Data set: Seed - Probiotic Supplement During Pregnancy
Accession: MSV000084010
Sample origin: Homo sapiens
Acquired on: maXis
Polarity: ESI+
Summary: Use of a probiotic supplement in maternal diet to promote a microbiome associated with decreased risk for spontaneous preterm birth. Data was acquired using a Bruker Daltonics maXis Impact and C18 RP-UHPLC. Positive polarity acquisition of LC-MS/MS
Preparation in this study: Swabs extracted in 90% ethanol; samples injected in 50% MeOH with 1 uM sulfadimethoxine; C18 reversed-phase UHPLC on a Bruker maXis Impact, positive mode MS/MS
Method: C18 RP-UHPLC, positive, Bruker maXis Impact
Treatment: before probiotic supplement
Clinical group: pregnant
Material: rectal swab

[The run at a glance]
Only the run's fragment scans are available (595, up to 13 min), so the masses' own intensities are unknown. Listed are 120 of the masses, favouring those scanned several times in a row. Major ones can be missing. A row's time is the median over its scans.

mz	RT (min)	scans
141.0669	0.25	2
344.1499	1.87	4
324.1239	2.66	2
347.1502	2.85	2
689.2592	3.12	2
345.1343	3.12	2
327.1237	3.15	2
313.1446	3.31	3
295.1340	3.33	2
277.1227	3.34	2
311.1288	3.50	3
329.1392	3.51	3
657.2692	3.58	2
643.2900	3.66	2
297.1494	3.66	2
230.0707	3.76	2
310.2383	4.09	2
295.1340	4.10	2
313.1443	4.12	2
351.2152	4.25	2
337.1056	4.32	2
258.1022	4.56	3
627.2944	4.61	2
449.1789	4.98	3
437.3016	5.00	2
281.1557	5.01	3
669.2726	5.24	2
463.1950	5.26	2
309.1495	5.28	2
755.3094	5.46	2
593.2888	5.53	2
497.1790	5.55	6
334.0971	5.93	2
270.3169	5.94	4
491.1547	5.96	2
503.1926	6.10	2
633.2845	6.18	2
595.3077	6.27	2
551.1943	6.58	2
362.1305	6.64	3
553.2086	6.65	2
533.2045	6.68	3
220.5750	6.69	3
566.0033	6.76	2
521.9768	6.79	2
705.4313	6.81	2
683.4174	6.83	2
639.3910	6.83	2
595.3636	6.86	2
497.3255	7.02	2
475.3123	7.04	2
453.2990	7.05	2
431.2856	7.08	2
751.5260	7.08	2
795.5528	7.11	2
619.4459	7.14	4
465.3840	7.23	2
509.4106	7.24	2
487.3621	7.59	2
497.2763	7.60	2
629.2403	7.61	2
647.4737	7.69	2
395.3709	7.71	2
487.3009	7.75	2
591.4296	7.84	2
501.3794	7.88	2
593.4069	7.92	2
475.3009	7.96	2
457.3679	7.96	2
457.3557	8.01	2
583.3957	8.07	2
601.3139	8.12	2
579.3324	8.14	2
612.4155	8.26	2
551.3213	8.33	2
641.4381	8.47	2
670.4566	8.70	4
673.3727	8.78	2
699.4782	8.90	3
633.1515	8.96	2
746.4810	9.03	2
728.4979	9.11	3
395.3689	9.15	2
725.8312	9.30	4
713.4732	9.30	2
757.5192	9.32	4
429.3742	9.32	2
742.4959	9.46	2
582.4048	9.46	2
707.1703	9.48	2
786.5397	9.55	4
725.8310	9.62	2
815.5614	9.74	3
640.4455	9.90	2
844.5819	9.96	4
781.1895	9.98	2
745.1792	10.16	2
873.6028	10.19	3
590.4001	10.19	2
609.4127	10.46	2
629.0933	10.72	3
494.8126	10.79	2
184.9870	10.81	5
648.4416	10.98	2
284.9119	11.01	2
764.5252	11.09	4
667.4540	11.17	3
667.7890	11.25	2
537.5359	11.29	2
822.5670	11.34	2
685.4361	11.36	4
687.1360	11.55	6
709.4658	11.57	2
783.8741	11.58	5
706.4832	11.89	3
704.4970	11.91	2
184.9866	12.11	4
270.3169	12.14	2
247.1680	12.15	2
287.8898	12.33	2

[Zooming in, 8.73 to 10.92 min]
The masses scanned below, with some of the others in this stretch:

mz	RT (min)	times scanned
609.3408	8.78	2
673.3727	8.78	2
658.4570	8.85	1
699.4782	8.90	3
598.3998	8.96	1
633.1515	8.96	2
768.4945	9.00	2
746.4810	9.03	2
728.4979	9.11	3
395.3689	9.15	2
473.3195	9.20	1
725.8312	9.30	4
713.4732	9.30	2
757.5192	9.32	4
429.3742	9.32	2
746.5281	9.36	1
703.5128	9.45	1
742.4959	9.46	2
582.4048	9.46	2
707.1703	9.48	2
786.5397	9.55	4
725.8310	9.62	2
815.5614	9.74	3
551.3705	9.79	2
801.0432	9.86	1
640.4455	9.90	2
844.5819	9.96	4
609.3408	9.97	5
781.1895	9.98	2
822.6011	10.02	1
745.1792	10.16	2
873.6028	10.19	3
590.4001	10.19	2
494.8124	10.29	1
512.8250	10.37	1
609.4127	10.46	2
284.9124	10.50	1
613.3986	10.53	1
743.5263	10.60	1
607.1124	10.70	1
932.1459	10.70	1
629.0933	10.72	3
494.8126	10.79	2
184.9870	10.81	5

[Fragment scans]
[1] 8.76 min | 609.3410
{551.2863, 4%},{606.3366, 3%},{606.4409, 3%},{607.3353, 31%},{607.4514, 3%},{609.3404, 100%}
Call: Likely siloxane background ion. A better scan would help confirm this. (p = 0.93)

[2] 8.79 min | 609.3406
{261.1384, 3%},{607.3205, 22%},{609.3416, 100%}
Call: Likely siloxane background ion. A better scan would help confirm this. (p = 0.93)

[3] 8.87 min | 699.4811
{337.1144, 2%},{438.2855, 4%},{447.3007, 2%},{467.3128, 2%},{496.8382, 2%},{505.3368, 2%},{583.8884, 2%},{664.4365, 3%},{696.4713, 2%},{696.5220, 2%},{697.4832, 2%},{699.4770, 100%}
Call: Ion formula probably C40H68NaO8+. A better scan would help confirm this.

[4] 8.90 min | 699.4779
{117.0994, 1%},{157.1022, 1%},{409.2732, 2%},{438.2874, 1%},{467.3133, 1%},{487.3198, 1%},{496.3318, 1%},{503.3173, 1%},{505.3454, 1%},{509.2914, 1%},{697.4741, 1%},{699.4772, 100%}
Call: Ion formula probably C40H68NaO8+. A better scan would help confirm this. (p = 0.65).
Annotated peaks:
- 157.1022 C12H13+
- 409.2732 C25H38NaO3+
- 467.3133 C28H44NaO4+
- 487.3198 C24H48NaO8+
- 505.3454 C28H50NaO6+ (C12H18O2 lost)

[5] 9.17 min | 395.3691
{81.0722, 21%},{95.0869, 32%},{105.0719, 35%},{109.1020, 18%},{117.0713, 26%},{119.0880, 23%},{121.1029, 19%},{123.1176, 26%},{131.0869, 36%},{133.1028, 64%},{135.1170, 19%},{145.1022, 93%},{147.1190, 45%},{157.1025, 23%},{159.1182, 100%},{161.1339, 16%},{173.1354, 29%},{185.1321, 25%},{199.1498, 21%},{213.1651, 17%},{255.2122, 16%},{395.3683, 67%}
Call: Ion formula probably C29H47+. (p = 0.88). Likely class: Steroids and steroid derivatives.
Structure candidates, most likely first:
- 0.19 Ikshusterol, CCC(CCC(C)C1CCC2C3C(O)C=C4CC(O)CCC4(C)C3CCC12C)C(C)C as [M+H-2H2O]+
- 0.04 Stigmast-4-ene-3,6-diol, CCC(CCC(C)C1CCC2C3CC(O)C4=CC(O)CCC4(C)C3CCC12C)C(C)C as [M+H-2H2O]+
- 0.04 CCC(CCC(C)C1CCC2C3C=CC4=CC=CCC4(C)C3CCC12C)C(C)C as [M+H]+
- 0.73 not listed
Annotated peaks:
- 95.0869 C7H11+
- 105.0719 C8H9+
- 109.1020 C8H13+
- 117.0713 C9H9+
- 121.1029 C9H13+
- 123.1176 C9H15+
- 131.0869 C10H11+
- 133.1028 C10H13+
- 135.1170 C10H15+
- 145.1022 C11H13+
- 157.1025 C12H13+
- 159.1182 C12H15+
- 161.1339 C12H17+
- 185.1321 C14H17+
- 199.1498 C15H19+ (C14H28 lost)
- 213.1651 C16H21+ (C13H26 lost)
- 255.2122 C19H27+ (C10H20 lost)
- 395.3683 precursor

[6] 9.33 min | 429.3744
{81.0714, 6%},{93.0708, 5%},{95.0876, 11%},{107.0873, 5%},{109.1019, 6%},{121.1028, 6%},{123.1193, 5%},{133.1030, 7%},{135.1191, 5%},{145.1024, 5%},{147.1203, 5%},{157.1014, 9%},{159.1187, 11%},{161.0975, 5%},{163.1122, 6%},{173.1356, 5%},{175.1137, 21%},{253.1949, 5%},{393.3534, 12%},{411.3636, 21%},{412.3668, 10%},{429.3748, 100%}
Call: [M+H]+ of C29H48O2; a weak lead is CCC(CCC(C)C1CCC2C3C(=O)C=C4CC(O)CCC4(C)C3CCC12C)C(C)C or something close to it. (p = 0.51). Likely class: Steroids and steroid derivatives.
Structure candidates for C29H48O2 [M+H]+, most likely first:
- 0.24 CCC(CCC(C)C1CCC2C3C(=O)C=C4CC(O)CCC4(C)C3CCC12C)C(C)C
- 0.10 6alpha-hydroxystigmast-4-en-3-one, CCC(CCC(C)C1CCC2C3CC(O)C4=CC(=O)CCC4(C)C3CCC12C)C(C)C
- 0.05 CCC(CCC(C)C1CCC2C3C(C=O)=C4CC(O)CCC4(C)C3CCC12C)C(C)C
- 0.61 not listed
Annotated peaks:
- 81.0714 C6H9+
- 93.0708 C7H9+
- 95.0876 C7H11+
- 107.0873 C8H11+
- 109.1019 C8H13+
- 121.1028 C9H13+
- 133.1030 C10H13+
- 145.1024 C11H13+
- 157.1014 C12H13+
- 159.1187 C12H15+
- 161.0975 C11H13O+
- 163.1122 C11H15O+
- 175.1137 C12H15O+
- 393.3534 C29H45+ (2 H2O lost)
- 411.3636 C29H47O+ (H2O lost)
- 429.3748 precursor

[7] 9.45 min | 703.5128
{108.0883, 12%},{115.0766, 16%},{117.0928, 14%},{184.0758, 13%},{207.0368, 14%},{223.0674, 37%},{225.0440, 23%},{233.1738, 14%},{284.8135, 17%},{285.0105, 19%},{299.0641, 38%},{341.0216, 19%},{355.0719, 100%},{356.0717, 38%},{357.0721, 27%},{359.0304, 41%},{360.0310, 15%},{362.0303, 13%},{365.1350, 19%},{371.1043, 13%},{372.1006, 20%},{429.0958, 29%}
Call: Ion formula probably C40H72NaO8+. Another ion of the same compound would help confirm this.

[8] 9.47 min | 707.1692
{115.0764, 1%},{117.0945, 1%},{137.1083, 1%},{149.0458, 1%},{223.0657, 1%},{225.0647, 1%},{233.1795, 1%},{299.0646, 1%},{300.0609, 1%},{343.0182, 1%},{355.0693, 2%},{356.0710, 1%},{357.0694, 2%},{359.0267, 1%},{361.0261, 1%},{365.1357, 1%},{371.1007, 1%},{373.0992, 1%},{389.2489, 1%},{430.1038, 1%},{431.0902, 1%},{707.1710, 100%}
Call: Likely siloxane background ion. A better scan would help confirm this. (p = 0.93)

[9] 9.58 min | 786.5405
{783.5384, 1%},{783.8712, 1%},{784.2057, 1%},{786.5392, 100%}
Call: Ion formula probably C44H78NNaO7P+. Another ion of the same compound would help confirm this.

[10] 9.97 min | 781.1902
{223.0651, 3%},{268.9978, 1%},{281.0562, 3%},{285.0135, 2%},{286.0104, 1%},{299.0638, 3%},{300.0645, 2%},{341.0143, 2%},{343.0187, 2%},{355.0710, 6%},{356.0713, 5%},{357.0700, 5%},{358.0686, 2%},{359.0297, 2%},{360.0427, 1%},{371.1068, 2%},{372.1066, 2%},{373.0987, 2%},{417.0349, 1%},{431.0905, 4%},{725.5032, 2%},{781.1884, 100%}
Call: Likely siloxane background ion. A better scan would help confirm this. (p = 0.82)

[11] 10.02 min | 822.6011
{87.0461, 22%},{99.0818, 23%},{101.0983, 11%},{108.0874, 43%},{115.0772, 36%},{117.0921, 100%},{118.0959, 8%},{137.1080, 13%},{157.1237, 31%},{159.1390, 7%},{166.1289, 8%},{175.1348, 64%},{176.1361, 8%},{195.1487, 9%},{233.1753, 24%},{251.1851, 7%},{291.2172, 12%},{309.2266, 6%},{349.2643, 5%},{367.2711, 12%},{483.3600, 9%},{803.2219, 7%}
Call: Fragments with one fitting formula: 137.1080 C8H13N2+, 115.0772 C6H11O2+, 87.0461 C4H7O2+. Formula: undetermined. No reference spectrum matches.

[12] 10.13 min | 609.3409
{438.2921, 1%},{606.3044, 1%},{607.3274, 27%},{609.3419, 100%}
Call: Ion formula probably C34H50NaO8+.

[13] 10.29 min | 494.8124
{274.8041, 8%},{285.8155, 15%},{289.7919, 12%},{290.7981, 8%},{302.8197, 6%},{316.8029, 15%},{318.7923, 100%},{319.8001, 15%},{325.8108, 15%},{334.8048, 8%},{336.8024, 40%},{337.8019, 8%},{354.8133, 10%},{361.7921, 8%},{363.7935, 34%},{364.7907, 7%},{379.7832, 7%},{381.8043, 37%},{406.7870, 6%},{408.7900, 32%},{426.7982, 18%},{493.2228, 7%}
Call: Likely inorganic or metal-containing ion. (p = 0.80)

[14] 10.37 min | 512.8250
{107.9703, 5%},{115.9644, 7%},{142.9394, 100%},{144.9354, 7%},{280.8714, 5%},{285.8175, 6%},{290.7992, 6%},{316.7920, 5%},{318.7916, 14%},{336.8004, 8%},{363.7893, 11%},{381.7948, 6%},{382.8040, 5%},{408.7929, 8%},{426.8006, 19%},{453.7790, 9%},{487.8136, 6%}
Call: Likely inorganic or metal-containing ion. (p = 0.80)

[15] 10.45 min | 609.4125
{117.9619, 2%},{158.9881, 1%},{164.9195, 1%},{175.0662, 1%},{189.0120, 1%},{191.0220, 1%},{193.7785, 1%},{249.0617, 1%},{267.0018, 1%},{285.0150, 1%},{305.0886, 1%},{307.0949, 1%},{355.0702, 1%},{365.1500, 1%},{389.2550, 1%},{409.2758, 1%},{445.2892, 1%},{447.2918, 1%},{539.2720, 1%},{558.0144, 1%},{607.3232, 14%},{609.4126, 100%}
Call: Likely siloxane background ion. A better scan would help confirm this. (p = 0.93)

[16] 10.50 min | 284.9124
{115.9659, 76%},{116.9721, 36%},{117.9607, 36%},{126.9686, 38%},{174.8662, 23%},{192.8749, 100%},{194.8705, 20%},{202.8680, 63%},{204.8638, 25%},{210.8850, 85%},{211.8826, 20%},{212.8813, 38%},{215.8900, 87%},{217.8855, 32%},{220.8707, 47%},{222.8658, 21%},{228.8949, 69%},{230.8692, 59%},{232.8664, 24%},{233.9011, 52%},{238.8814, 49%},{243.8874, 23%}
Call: Likely inorganic or metal-containing ion. (p = 0.80)

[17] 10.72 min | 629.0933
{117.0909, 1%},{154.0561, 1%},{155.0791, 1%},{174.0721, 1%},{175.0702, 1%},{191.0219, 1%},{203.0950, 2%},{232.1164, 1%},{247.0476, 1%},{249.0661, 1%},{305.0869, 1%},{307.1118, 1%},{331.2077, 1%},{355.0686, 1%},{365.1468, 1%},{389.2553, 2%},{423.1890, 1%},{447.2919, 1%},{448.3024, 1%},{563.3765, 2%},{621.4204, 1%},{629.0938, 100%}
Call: Likely siloxane background ion. A better scan would help confirm this. (p = 0.93)

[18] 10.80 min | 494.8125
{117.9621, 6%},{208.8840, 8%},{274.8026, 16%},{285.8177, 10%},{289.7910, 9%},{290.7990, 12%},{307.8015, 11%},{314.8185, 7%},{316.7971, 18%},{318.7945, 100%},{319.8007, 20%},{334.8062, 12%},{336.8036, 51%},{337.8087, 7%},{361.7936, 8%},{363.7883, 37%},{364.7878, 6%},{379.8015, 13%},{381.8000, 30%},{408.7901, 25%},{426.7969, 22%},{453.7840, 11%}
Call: Likely inorganic or metal-containing ion. (p = 0.80)

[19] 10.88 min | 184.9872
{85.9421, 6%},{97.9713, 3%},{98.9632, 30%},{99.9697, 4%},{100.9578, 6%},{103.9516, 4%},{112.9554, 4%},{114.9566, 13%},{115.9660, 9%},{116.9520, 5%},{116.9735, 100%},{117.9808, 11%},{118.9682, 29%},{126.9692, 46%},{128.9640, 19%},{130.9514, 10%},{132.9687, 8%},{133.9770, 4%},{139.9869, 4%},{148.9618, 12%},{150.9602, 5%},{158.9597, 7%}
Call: Likely inorganic or metal-containing ion. (p = 0.80)

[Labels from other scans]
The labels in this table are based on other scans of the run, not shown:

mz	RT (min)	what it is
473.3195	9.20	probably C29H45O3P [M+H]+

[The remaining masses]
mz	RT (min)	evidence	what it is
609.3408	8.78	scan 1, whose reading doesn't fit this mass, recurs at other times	not assigned (perhaps background, or a peak's tail)
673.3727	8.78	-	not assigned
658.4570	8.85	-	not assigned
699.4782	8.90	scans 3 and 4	tentatively C40H68NaO8+
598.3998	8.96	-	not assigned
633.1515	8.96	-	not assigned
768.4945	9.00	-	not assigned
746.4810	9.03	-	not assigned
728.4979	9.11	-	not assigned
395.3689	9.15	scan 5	tentatively C29H47+
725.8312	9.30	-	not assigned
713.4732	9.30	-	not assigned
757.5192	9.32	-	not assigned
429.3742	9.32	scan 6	tentatively CCC(CCC(C)C1CCC2C3C(=O)C=C4CC(O)CCC4(C)C3CCC12C)C(C)C or an isomer, C29H48O2 [M+H]+
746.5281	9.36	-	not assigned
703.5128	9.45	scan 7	tentatively C40H72NaO8+
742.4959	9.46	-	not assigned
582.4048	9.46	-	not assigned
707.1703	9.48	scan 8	probably a siloxane background ion
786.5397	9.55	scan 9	tentatively C44H78NNaO7P+
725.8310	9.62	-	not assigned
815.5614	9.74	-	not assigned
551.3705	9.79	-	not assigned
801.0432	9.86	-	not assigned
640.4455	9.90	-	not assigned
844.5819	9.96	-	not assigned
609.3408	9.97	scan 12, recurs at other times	tentatively C34H50NaO8+ (perhaps background, or a peak's tail)
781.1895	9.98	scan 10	probably a siloxane background ion
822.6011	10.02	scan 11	not assigned
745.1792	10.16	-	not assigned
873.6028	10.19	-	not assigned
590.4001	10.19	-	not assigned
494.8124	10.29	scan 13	probably an inorganic or metal-containing ion
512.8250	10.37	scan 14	probably an inorganic or metal-containing ion
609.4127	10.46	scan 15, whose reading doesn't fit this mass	not assigned
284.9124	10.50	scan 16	probably an inorganic or metal-containing ion
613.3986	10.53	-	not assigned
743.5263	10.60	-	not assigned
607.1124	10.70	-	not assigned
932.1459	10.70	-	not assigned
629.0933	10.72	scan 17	probably a siloxane background ion
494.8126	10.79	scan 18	probably an inorganic or metal-containing ion
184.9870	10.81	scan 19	probably an inorganic or metal-containing ion